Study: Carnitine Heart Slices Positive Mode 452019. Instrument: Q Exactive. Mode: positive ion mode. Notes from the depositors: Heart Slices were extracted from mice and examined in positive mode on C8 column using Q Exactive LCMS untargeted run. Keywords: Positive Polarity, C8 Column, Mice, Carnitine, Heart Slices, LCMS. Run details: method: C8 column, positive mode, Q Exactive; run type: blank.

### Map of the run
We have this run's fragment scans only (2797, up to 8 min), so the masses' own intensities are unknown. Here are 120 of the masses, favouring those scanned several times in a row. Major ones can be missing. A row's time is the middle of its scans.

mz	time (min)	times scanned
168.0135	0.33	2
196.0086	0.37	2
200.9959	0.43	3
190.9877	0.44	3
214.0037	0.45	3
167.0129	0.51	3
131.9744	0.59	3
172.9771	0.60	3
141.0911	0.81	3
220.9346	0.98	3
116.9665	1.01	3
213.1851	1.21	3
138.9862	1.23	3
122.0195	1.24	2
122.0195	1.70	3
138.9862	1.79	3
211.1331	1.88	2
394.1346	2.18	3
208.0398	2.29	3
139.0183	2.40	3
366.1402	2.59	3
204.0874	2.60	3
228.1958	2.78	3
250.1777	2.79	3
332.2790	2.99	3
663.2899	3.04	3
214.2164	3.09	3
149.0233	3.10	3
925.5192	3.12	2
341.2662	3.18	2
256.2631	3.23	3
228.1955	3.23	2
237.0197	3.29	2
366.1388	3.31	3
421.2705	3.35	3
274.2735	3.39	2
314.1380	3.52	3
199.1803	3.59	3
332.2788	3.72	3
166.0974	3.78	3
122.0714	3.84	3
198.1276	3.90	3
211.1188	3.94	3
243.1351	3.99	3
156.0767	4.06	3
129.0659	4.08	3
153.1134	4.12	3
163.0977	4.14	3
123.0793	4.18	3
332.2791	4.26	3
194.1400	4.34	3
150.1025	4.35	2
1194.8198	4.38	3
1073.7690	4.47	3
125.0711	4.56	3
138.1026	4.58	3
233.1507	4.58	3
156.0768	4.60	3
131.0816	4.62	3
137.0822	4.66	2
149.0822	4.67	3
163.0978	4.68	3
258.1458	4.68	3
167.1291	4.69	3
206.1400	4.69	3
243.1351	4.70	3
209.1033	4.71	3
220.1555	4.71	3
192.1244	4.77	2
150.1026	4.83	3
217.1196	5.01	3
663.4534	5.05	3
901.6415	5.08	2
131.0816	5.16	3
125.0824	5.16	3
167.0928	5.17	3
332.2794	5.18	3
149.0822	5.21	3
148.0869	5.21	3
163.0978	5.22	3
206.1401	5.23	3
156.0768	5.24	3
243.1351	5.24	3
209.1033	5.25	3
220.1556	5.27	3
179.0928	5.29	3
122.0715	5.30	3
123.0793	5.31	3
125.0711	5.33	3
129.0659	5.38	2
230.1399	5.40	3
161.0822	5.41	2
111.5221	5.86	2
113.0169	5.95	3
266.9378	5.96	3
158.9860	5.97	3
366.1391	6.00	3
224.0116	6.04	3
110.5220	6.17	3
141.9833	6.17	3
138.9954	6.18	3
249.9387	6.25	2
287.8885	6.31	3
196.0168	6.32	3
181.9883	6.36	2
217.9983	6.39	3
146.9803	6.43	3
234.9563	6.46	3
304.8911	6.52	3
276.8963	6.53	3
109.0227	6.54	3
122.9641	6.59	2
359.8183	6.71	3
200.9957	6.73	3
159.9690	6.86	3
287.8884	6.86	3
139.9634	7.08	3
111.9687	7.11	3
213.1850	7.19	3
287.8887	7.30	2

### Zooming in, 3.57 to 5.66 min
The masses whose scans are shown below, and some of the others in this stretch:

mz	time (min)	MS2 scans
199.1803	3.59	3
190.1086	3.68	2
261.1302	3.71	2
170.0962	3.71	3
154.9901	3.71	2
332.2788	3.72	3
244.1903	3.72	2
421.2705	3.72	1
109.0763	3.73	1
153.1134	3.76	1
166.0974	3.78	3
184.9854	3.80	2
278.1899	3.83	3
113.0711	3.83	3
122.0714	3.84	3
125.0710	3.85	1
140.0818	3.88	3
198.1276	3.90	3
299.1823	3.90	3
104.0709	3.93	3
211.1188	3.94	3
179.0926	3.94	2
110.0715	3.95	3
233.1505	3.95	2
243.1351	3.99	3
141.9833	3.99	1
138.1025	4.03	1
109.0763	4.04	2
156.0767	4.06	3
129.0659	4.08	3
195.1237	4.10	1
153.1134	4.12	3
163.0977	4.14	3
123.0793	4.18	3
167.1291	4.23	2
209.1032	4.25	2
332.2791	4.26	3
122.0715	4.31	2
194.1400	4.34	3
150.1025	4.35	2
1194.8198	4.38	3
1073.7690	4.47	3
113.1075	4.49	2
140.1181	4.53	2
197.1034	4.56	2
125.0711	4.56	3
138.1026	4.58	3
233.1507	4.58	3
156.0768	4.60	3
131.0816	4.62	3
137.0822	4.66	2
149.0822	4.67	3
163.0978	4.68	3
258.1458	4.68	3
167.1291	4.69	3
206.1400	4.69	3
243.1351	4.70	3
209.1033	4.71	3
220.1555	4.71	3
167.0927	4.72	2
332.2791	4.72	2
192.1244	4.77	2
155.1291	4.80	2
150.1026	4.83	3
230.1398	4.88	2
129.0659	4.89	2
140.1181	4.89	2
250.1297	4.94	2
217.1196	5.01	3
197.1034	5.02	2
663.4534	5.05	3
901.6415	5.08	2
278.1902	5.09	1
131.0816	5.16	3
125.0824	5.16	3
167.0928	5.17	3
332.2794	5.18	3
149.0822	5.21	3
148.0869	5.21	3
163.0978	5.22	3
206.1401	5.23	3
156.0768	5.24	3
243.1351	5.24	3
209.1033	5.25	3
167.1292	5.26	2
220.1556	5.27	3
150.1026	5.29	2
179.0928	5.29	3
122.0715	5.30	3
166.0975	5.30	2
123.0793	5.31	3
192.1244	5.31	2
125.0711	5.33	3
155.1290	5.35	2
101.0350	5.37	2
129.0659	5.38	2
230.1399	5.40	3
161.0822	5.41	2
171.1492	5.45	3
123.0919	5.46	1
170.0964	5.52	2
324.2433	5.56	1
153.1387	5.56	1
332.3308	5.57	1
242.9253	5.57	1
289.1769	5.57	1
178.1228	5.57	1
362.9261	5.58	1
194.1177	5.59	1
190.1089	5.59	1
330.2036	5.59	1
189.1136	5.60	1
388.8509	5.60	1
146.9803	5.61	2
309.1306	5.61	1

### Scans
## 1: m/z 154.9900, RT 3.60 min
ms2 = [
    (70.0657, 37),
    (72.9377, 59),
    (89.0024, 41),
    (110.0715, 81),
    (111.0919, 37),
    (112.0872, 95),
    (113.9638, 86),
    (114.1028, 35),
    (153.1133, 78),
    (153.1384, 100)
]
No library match. No formula scored well.

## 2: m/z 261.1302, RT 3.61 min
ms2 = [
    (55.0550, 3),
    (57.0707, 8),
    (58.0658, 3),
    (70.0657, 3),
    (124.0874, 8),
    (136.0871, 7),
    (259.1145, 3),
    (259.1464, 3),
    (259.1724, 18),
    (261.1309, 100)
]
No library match. No formula scored well. Fragments with one fitting formula: 58.0658 C3H8N+.

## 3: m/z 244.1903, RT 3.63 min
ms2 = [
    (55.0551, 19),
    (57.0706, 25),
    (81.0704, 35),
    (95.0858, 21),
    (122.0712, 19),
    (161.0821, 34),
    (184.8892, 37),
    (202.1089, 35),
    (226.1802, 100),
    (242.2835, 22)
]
The ion is C13H26NO3+. Estimated probability 0.99.
Annotated peaks:
226.1802 C13H24NO2+ (loss of H2O)
95.0858 C7H11+ (loss of C6H15NO3)
81.0704 C6H9+ (loss of C7H17NO3)
57.0706 C4H9+ (loss of C9H17NO3)
55.0551 C4H7+ (loss of C9H19NO3)

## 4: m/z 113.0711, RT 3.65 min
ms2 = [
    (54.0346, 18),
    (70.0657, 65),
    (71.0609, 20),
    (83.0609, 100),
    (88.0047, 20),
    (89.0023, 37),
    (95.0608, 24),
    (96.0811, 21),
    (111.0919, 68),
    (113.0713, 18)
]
Likely formula C5H8N2O ([M+H]+, ion C5H9N2O+). Estimated probability 0.73.
Ranked candidates for C5H8N2O [M+H]+:
2H-pyrimidin-1-ylmethanol, OCN1C=CC=NC1 (5%)
3-(2-oxoethylamino)propanenitrile, N#CCCNCC=O (5%)
other (90%)
Annotated peaks:
113.0713 C5H9N2O+ precursor
95.0608 C5H7N2+ (loss of H2O)
83.0609 C4H7N2+ (loss of CH2O)
71.0609 C3H7N2+ (loss of C2H2O)
70.0657 C4H8N+ (loss of HNCO)
54.0346 C3H4N+ (loss of C2H5NO)

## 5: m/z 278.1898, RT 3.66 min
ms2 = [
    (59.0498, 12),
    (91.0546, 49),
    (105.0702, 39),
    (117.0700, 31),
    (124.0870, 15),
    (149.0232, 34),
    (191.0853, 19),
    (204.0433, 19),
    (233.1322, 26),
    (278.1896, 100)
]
The ion is C20H24N+. Estimated probability 1.00. Likely class: Dibenzocycloheptenes.
Annotated peaks:
278.1896 C20H24N+ precursor
233.1322 C18H17+ (loss of C2H7N)
191.0853 C15H11+ (loss of C5H13N)
117.0700 C9H9+ (loss of C11H15N)
105.0702 C8H9+ (loss of C12H15N)
91.0546 C7H7+ (loss of C13H17N)

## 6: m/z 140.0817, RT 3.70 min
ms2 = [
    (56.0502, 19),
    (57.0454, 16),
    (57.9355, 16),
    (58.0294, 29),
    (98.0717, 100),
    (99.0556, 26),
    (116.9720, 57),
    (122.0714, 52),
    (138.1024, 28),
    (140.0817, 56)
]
Likely formula C6H9N3O ([M+H]+, ion C6H10N3O+). Estimated probability 0.86.
Annotated peaks:
140.0817 C6H10N3O+ precursor
122.0714 C6H8N3+ (loss of H2O)
99.0556 C4H7N2O+ (loss of C2H3N)
98.0717 C4H8N3+ (loss of C2H2O)
58.0294 C2H4NO+ (loss of C4H6N2)
57.0454 C2H5N2+ (loss of C4H5NO)
56.0502 C3H6N+ (loss of C3H4N2O)

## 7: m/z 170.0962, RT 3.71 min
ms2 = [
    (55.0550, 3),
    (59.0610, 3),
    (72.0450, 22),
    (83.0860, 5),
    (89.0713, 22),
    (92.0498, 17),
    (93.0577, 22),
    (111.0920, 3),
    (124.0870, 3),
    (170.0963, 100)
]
The ion is C12H12N+.

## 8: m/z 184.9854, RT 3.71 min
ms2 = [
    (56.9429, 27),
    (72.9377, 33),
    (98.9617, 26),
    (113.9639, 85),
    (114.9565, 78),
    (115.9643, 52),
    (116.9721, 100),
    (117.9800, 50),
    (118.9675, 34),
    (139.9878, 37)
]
Likely inorganic or metal-containing ion. Estimated probability 0.80.

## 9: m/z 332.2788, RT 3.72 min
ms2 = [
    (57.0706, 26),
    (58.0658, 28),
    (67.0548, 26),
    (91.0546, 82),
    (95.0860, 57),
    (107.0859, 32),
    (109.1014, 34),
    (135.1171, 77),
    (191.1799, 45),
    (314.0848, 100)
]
The ion is C18H38NO4+. Estimated probability 0.91.
Annotated peaks:
135.1171 C10H15+
109.1014 C8H13+
107.0859 C8H11+
95.0860 C7H11+
91.0546 C7H7+
67.0548 C5H7+
57.0706 C4H9+

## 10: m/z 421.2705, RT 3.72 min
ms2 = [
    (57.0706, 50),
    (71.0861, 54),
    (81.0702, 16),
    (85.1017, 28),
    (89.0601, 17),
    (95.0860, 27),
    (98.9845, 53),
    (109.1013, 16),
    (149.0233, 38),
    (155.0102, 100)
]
Ion formula probably C21H42O6P+. Estimated probability 0.74.
Ranked candidates for C21H41O6P [M+H]+:
CPA(18:0/0:0), CCCCCCCCCCCCCCCCCC(=O)OCC1COP(=O)(O)O1 (41%)
other (59%)
Annotated peaks:
155.0102 C3H8O5P+
149.0233 C8H5O3+
109.1013 C8H13+
98.9845 H4O4P+
95.0860 C7H11+
85.1017 C6H13+
81.0702 C6H9+
71.0861 C5H11+
57.0706 C4H9+

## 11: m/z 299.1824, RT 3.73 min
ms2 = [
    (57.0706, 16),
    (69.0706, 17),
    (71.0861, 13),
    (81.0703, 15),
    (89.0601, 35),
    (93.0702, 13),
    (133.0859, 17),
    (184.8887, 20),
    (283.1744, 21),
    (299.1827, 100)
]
Ion formula probably C14H28NaO5+. Estimated probability 0.77.
Ranked candidates for C14H28O5 [M+Na]+:
2,3,14-trihydroxytetradecanoic acid, O=C(O)C(O)C(O)CCCCCCCCCCCO (19%)
other (81%)
Annotated peaks:
299.1827 C14H28NaO5+ precursor
133.0859 C6H13O3+ (loss of C8H15NaO2)
93.0702 C7H9+
89.0601 C4H9O2+
81.0703 C6H9+
71.0861 C5H11+
69.0706 C5H9+
57.0706 C4H9+

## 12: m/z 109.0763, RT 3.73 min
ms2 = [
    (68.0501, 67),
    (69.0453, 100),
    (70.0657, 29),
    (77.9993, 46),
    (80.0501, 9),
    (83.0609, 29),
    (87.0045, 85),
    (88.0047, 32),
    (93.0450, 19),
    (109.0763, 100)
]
The ion is C6H9N2+. Estimated probability 0.90.
Annotated peaks:
109.0763 C6H9N2+ precursor
93.0450 C5H5N2+ (loss of CH4)
83.0609 C4H7N2+ (loss of C2H2)
80.0501 C5H6N+ (loss of CH3N)
70.0657 C4H8N+ (loss of C2HN)
69.0453 C3H5N2+ (loss of C3H4)
68.0501 C4H6N+ (loss of C2H3N)

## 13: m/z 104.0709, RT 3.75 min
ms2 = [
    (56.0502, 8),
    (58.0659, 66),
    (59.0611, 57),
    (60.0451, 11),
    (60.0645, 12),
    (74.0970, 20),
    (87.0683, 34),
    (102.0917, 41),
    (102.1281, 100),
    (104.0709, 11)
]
Ion formula probably C4H10NO2+. Some main peaks are unassigned, so the spectrum may be mixed.

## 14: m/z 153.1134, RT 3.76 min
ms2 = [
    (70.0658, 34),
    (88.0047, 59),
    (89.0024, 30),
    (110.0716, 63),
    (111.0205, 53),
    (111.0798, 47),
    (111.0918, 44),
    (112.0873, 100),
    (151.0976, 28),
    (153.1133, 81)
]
Ion formula probably C7H13N4+. Estimated probability 0.83.
Annotated peaks:
153.1133 C7H13N4+ precursor
112.0873 C5H10N3+ (loss of C2H3N)
111.0918 C6H11N2+ (loss of CH2N2)
110.0716 C5H8N3+ (loss of C2H5N)
70.0658 C4H8N+ (loss of C3H5N3)

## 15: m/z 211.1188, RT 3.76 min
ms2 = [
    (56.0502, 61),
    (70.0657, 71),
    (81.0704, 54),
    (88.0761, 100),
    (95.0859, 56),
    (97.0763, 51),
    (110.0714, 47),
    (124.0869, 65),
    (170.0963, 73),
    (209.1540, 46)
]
Ion formula probably C9H15N4O2+. This spectrum alone may not be enough to confirm it. Estimated probability 0.83.
Annotated peaks:
124.0869 C6H10N3+ (loss of C3H5NO2)
110.0714 C5H8N3+ (loss of C4H7NO2)
97.0763 C5H9N2+ (loss of C4H6N2O2)
95.0859 C7H11+ (loss of C2H4N4O2)
88.0761 C4H10NO+ (loss of C5H5N3O)
81.0704 C6H9+ (loss of C3H6N4O2)
70.0657 C4H8N+ (loss of C5H7N3O2)
56.0502 C3H6N+ (loss of C6H9N3O2)

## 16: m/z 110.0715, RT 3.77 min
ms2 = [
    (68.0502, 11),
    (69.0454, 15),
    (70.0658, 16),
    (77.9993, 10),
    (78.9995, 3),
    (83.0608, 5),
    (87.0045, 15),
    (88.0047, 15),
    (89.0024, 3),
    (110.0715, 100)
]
The ion is C5H8N3+.

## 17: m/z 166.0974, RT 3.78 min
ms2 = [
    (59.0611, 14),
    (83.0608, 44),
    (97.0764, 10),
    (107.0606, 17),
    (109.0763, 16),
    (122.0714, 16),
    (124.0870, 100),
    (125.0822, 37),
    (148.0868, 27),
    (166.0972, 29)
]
Likely formula C8H11N3O ([M+H]+, ion C8H12N3O+). Estimated probability 0.86.
Ranked candidates for C8H11N3O [M+H]+:
N-(2,5-dimethylpyrimidin-4-yl)acetamide, CC(=O)Nc1nc(C)ncc1C (in silico) (9%)
CC(=O)Nc1cnc(C)nc1C (in silico) (4%)
CC(=O)Nc1nc(C)cnc1C (in silico) (4%)
other (83%)
Annotated peaks:
166.0972 C8H12N3O+ precursor
148.0868 C8H10N3+ (loss of H2O)
124.0870 C6H10N3+ (loss of C2H2O)
122.0714 C6H8N3+ (loss of C2H4O)
109.0763 C6H9N2+ (loss of C2H3NO)
107.0606 C6H7N2+ (loss of C2H5NO)
97.0764 C5H9N2+ (loss of C3H3NO)
83.0608 C4H7N2+ (loss of C4H5NO)
59.0611 C2H7N2+ (loss of C6H5NO)

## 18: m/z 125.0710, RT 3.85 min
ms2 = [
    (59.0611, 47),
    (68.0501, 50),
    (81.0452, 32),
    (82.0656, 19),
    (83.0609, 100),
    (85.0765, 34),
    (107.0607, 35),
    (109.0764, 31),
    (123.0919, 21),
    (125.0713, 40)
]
The ion is C6H9N2O+. Estimated probability 0.99.
Annotated peaks:
125.0713 C6H9N2O+ precursor
107.0607 C6H7N2+ (loss of H2O)
83.0609 C4H7N2+ (loss of C2H2O)
82.0656 C5H8N+ (loss of HNCO)
81.0452 C4H5N2+ (loss of C2H4O)
68.0501 C4H6N+ (loss of C2H3NO)
59.0611 C2H7N2+ (loss of C4H2O)

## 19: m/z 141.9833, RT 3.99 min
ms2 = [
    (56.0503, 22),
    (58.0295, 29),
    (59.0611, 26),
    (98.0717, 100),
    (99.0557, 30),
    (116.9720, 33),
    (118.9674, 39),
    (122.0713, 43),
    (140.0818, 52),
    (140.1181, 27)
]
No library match. No formula scored well.

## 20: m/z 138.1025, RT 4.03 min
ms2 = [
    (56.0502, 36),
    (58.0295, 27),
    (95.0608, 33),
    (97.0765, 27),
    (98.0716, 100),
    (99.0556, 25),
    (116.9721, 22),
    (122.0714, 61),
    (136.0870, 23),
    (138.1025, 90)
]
The ion is C7H12N3+. Estimated probability 0.99.
Annotated peaks:
138.1025 C7H12N3+ precursor
122.0714 C6H8N3+ (loss of CH4)
98.0716 C4H8N3+ (loss of C3H4)
97.0765 C5H9N2+ (loss of C2H3N)
95.0608 C5H7N2+ (loss of C2H5N)
56.0502 C3H6N+ (loss of C4H6N2)

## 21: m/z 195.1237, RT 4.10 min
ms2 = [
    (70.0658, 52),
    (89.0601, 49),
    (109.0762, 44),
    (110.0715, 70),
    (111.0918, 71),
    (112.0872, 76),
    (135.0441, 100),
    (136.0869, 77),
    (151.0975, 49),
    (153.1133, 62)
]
The ion is C9H15N4O+. Another ion of the same compound would help confirm this. Estimated probability 0.95.
Annotated peaks:
153.1133 C7H13N4+ (loss of C2H2O)
151.0975 C7H11N4+ (loss of C2H4O)
136.0869 C7H10N3+ (loss of C2H5NO)
112.0872 C5H10N3+ (loss of C4H5NO)
111.0918 C6H11N2+ (loss of C3H4N2O)
110.0715 C5H8N3+ (loss of C4H7NO)
109.0762 C6H9N2+ (loss of C3H6N2O)
70.0658 C4H8N+ (loss of C5H7N3O)

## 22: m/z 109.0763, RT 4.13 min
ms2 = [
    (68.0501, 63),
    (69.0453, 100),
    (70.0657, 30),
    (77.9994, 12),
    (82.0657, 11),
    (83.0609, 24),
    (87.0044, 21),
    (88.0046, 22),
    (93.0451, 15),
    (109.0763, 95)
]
The ion is C6H9N2+. Estimated probability 0.90.
Annotated peaks:
109.0763 C6H9N2+ precursor
93.0451 C5H5N2+ (loss of CH4)
83.0609 C4H7N2+ (loss of C2H2)
82.0657 C5H8N+ (loss of HCN)
70.0657 C4H8N+ (loss of C2HN)
69.0453 C3H5N2+ (loss of C3H4)
68.0501 C4H6N+ (loss of C2H3N)

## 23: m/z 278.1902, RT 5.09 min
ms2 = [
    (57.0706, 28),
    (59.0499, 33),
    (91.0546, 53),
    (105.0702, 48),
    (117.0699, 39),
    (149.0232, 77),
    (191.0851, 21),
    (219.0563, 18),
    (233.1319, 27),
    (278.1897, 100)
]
The ion is C20H24N+.

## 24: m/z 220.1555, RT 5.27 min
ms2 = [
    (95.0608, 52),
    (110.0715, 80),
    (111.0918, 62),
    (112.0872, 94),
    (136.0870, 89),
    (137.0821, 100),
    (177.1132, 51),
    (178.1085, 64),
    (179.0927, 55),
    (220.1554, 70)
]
Ion formula probably C11H18N5+. Estimated probability 0.52.
Annotated peaks:
220.1554 C11H18N5+ precursor
178.1085 C8H12N5+ (loss of C3H6)
137.0821 C6H9N4+ (loss of C5H9N)
136.0870 C7H10N3+ (loss of C4H8N2)
112.0872 C5H10N3+ (loss of C6H8N2)
111.0918 C6H11N2+ (loss of C5H7N3)
110.0715 C5H8N3+ (loss of C6H10N2)
95.0608 C5H7N2+ (loss of C6H11N3)

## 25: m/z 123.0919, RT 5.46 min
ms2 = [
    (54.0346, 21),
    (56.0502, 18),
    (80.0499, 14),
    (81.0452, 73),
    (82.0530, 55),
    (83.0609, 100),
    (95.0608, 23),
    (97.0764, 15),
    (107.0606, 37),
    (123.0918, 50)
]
Ion formula probably C7H11N2+. Estimated probability 0.76.
Annotated peaks:
123.0918 C7H11N2+ precursor
107.0606 C6H7N2+ (loss of CH4)
97.0764 C5H9N2+ (loss of C2H2)
95.0608 C5H7N2+ (loss of C2H4)
83.0609 C4H7N2+ (loss of C3H4)
81.0452 C4H5N2+ (loss of C3H6)
80.0499 C5H6N+ (loss of C2H5N)
56.0502 C3H6N+ (loss of C4H5N)
54.0346 C3H4N+ (loss of C4H7N)

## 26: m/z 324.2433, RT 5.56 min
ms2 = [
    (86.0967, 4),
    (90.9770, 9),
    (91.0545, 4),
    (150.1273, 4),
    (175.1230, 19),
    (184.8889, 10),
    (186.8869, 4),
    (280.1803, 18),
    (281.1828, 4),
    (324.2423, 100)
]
Tentatively 4-[4-(diethylamino)benzenecarboximidoyl]-N,N-diethylaniline, CCN(CC)c1ccc(C(=N)c2ccc(N(CC)CC)cc2)cc1 or a related isomer (C21H29N3, [M+H]+).

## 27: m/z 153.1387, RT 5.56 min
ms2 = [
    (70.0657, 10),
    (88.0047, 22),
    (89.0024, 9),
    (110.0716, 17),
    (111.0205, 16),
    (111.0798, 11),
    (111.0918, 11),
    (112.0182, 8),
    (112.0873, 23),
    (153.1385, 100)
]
The ion is C9H17N2+. A better scan would help confirm this.

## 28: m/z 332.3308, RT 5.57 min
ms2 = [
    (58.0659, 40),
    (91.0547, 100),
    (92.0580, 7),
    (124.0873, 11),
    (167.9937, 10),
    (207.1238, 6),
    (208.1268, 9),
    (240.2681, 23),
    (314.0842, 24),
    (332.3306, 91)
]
The ion is C23H42N+. Estimated probability 1.00.
Annotated peaks:
332.3306 C23H42N+ precursor
91.0547 C7H7+
58.0659 C3H8N+

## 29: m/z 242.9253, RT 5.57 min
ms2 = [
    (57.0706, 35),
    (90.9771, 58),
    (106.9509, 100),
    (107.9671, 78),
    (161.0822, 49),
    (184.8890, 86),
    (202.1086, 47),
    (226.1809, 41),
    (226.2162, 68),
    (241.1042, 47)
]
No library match. No formula scored well.

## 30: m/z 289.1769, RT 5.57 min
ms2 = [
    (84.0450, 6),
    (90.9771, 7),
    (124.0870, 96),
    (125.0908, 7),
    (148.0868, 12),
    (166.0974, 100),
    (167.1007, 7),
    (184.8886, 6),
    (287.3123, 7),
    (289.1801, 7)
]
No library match. Candidate ion formulas, none certain: C14H21N6O+ 0.32. Fragments with one fitting formula: 166.0974 C8H12N3O+, 148.0868 C8H10N3+, 124.0870 C6H10N3+, 84.0450 C4H6NO+.

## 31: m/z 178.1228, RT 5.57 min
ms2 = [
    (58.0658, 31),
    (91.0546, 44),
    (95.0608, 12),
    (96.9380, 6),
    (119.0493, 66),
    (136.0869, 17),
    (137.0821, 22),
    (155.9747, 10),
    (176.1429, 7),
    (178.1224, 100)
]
Likely formula C11H16NO ([M]+, ion C11H16NO+). Estimated probability 0.80.
Ranked candidates for C11H16NO [M]+:
trimethyl(phenacyl)azanium, C[N+](C)(C)CC(=O)c1ccccc1 (32%)
(3-formylphenyl)methyl-trimethylazanium, C[N+](C)(C)Cc1cccc(C=O)c1 (4%)
(2-formylphenyl)methyl-trimethylazanium, C[N+](C)(C)Cc1ccccc1C=O (3%)
other (61%)
Annotated peaks:
178.1224 C11H16NO+ precursor
119.0493 C8H7O+ (loss of C3H9N)
91.0546 C7H7+ (loss of C4H9NO)
58.0658 C3H8N+ (loss of C8H8O)

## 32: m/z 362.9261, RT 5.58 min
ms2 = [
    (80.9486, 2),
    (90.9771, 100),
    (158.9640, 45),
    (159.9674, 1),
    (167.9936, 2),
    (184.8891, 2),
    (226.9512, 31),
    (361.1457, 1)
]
Likely salt cluster ion. Estimated probability 0.80.

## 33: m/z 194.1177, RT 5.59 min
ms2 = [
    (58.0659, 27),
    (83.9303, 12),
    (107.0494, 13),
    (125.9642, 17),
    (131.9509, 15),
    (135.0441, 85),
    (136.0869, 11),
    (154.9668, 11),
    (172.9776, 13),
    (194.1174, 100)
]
Likely formula C11H15NO2 ([M+H]+, ion C11H16NO2+). Estimated probability 0.84.
Annotated peaks:
194.1174 C11H16NO2+ precursor
135.0441 C8H7O2+ (loss of C3H9N)
107.0494 C7H7O+ (loss of C4H9NO)
58.0659 C3H8N+ (loss of C8H8O2)

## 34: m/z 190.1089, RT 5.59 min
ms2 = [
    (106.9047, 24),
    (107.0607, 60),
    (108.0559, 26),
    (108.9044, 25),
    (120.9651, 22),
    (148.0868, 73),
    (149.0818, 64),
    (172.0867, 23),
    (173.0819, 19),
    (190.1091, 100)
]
Ion formula probably C9H12N5+. Estimated probability 0.83.
Annotated peaks:
190.1091 C9H12N5+ precursor
173.0819 C9H9N4+ (loss of NH3)
149.0818 C7H9N4+ (loss of C2H3N)
148.0868 C8H10N3+ (loss of CH2N2)
108.0559 C5H6N3+ (loss of C4H6N2)
107.0607 C6H7N2+ (loss of C3H5N3)

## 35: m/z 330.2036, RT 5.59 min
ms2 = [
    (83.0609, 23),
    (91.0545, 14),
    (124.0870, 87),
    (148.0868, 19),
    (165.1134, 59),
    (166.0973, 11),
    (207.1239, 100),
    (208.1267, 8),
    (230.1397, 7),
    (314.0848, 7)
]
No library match. No formula scored well. Fragments with one fitting formula: 166.0973 C8H12N3O+, 124.0870 C6H10N3+, 91.0545 C7H7+, 83.0609 C4H7N2+.

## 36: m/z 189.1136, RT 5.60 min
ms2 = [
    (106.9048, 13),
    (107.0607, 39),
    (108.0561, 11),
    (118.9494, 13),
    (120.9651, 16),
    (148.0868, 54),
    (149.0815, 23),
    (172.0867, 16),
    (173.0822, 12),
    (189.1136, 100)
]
Ion formula probably C10H13N4+. May be an in-source fragment. Estimated probability 0.69.
Annotated peaks:
189.1136 C10H13N4+ precursor
173.0822 C9H9N4+ (loss of CH4)
172.0867 C10H10N3+ (loss of NH3)
149.0815 C7H9N4+ (loss of C3H4)
148.0868 C8H10N3+ (loss of C2H3N)
108.0561 C5H6N3+ (loss of C5H7N)
107.0607 C6H7N2+ (loss of C4H6N2)

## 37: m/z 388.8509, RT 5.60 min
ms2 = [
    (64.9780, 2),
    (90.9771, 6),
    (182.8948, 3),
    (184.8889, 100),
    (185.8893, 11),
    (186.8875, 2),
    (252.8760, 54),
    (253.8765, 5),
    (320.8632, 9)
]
Likely inorganic or metal-containing ion. Estimated probability 0.80.

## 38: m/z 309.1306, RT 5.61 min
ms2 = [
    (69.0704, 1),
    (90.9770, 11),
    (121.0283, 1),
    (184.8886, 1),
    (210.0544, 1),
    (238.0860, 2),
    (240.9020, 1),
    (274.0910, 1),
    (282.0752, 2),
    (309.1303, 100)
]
Ion formula probably C14H22NaO6+. Another ion of the same compound would help confirm this.

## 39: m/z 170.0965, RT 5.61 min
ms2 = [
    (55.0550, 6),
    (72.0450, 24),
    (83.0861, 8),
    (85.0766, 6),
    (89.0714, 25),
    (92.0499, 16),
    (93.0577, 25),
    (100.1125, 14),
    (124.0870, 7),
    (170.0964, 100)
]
The ion is C12H12N+.

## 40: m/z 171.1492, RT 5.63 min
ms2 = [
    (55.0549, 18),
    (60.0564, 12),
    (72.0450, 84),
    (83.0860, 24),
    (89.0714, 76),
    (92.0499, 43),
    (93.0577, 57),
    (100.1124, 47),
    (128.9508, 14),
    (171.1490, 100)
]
Likely formula C9H18N2O ([M+H]+, ion C9H19N2O+). Estimated probability 0.78.
Annotated peaks:
171.1490 C9H19N2O+ precursor
100.1124 C6H14N+ (loss of C3H5NO)
93.0577 C6H7N+•
92.0499 C6H6N+
89.0714 C3H9N2O+ (loss of C6H10)
83.0860 C6H11+ (loss of C3H8N2O)
72.0450 C3H6NO+ (loss of C6H13N)
55.0549 C4H7+ (loss of C5H12N2O)

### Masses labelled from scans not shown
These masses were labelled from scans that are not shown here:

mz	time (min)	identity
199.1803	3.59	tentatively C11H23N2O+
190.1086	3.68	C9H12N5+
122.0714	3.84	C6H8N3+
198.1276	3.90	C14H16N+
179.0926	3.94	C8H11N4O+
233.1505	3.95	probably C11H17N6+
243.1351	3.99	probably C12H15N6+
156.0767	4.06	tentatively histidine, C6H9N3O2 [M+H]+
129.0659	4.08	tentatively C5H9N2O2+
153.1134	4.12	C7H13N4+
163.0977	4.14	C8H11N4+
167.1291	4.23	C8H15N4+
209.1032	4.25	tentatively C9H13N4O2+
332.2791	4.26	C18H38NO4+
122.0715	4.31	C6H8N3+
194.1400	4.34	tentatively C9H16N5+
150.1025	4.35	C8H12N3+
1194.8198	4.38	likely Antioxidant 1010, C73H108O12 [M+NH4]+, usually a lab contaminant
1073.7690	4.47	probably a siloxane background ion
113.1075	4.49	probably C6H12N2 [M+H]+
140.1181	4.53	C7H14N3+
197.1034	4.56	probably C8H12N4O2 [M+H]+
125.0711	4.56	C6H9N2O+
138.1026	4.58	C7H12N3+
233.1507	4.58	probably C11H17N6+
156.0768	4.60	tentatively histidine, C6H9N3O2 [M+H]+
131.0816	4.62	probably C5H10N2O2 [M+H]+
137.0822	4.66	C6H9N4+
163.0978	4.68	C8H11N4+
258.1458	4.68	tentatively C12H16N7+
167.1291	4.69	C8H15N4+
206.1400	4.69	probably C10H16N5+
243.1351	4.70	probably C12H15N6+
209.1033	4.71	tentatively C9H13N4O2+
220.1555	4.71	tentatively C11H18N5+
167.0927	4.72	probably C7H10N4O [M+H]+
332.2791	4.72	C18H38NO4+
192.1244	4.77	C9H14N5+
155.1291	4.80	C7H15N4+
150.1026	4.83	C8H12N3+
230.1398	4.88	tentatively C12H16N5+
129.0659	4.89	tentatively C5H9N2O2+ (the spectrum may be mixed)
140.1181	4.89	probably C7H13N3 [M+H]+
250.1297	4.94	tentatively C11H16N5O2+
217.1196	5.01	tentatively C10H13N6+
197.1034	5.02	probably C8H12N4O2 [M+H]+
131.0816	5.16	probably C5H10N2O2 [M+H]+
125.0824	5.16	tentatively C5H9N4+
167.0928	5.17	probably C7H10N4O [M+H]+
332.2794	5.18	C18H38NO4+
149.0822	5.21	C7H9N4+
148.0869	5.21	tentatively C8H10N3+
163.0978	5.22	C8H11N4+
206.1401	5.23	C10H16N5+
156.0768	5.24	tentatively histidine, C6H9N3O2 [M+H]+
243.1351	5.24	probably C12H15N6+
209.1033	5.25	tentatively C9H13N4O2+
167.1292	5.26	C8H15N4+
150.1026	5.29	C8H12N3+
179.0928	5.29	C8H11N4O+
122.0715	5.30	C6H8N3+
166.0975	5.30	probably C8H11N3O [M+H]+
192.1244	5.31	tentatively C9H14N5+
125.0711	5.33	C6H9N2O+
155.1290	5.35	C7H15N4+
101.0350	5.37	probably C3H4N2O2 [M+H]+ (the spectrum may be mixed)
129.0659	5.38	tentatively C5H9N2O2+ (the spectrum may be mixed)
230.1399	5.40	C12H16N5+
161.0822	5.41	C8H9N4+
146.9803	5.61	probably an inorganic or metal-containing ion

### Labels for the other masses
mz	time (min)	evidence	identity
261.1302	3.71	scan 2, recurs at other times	no label (perhaps background, or a peak's tail)
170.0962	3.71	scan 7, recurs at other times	probably C12H12N+ (perhaps background, or a peak's tail)
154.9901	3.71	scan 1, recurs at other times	no label (perhaps background, or a peak's tail)
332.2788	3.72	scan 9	C18H38NO4+
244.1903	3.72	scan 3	C13H26NO3+
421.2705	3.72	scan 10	tentatively C21H42O6P+
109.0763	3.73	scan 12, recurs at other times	C6H9N2+ (perhaps background, or a peak's tail)
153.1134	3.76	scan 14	tentatively C7H13N4+
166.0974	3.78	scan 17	probably C8H11N3O [M+H]+
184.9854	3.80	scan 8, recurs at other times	probably an inorganic or metal-containing ion (perhaps background, or a peak's tail)
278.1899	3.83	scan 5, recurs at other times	C20H24N+ (perhaps background, or a peak's tail)
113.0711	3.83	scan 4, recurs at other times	probably C5H8N2O [M+H]+ (perhaps background, or a peak's tail)
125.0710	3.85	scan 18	C6H9N2O+
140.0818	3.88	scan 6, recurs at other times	probably C6H9N3O [M+H]+ (perhaps background, or a peak's tail)
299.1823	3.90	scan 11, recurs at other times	tentatively C14H28NaO5+ (perhaps background, or a peak's tail)
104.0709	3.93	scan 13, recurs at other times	tentatively C4H10NO2+ (the spectrum may be mixed) (perhaps background, or a peak's tail)
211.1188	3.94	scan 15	tentatively C9H15N4O2+
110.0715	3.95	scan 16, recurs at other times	probably C5H8N3+ (perhaps background, or a peak's tail)
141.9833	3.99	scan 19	no label
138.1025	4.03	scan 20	C7H12N3+
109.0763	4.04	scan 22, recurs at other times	C6H9N2+ (perhaps background, or a peak's tail)
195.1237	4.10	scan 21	probably C9H15N4O+
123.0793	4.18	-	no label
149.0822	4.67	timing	probably [M+H-H2O]+ of the molecule that gives 167.0927 (C7H10N4O)
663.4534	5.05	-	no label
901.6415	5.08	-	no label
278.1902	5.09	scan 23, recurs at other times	probably C20H24N+ (perhaps background, or a peak's tail)
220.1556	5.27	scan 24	tentatively C11H18N5+
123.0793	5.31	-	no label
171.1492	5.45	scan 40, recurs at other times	probably C9H18N2O [M+H]+ (perhaps background, or a peak's tail)
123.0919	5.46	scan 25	tentatively C7H11N2+
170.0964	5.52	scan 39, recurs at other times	probably C12H12N+ (perhaps background, or a peak's tail)
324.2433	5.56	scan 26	tentatively 4-[4-(diethylamino)benzenecarboximidoyl]-N,N-diethylaniline or an isomer, C21H29N3 [M+H]+, usually a lab contaminant
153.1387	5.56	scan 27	probably C9H17N2+
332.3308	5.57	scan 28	C23H42N+
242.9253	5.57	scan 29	no label
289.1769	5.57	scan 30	no label
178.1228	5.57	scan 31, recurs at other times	probably C11H16NO [M]+ (perhaps background, or a peak's tail)
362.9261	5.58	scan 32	probably a salt cluster ion
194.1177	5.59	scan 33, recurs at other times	probably C11H15NO2 [M+H]+ (perhaps background, or a peak's tail)
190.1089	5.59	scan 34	tentatively C9H12N5+
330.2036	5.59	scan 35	no label
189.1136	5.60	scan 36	tentatively C10H13N4+
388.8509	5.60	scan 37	probably an inorganic or metal-containing ion
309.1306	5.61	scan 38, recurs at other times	tentatively C14H22NaO6+ (perhaps background, or a peak's tail)

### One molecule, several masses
- At 4.72 min, 2 masses probably come from one molecule, C7H10N4O: 167.0927 [M+H]+ and 149.0822 [M+H-H2O]+.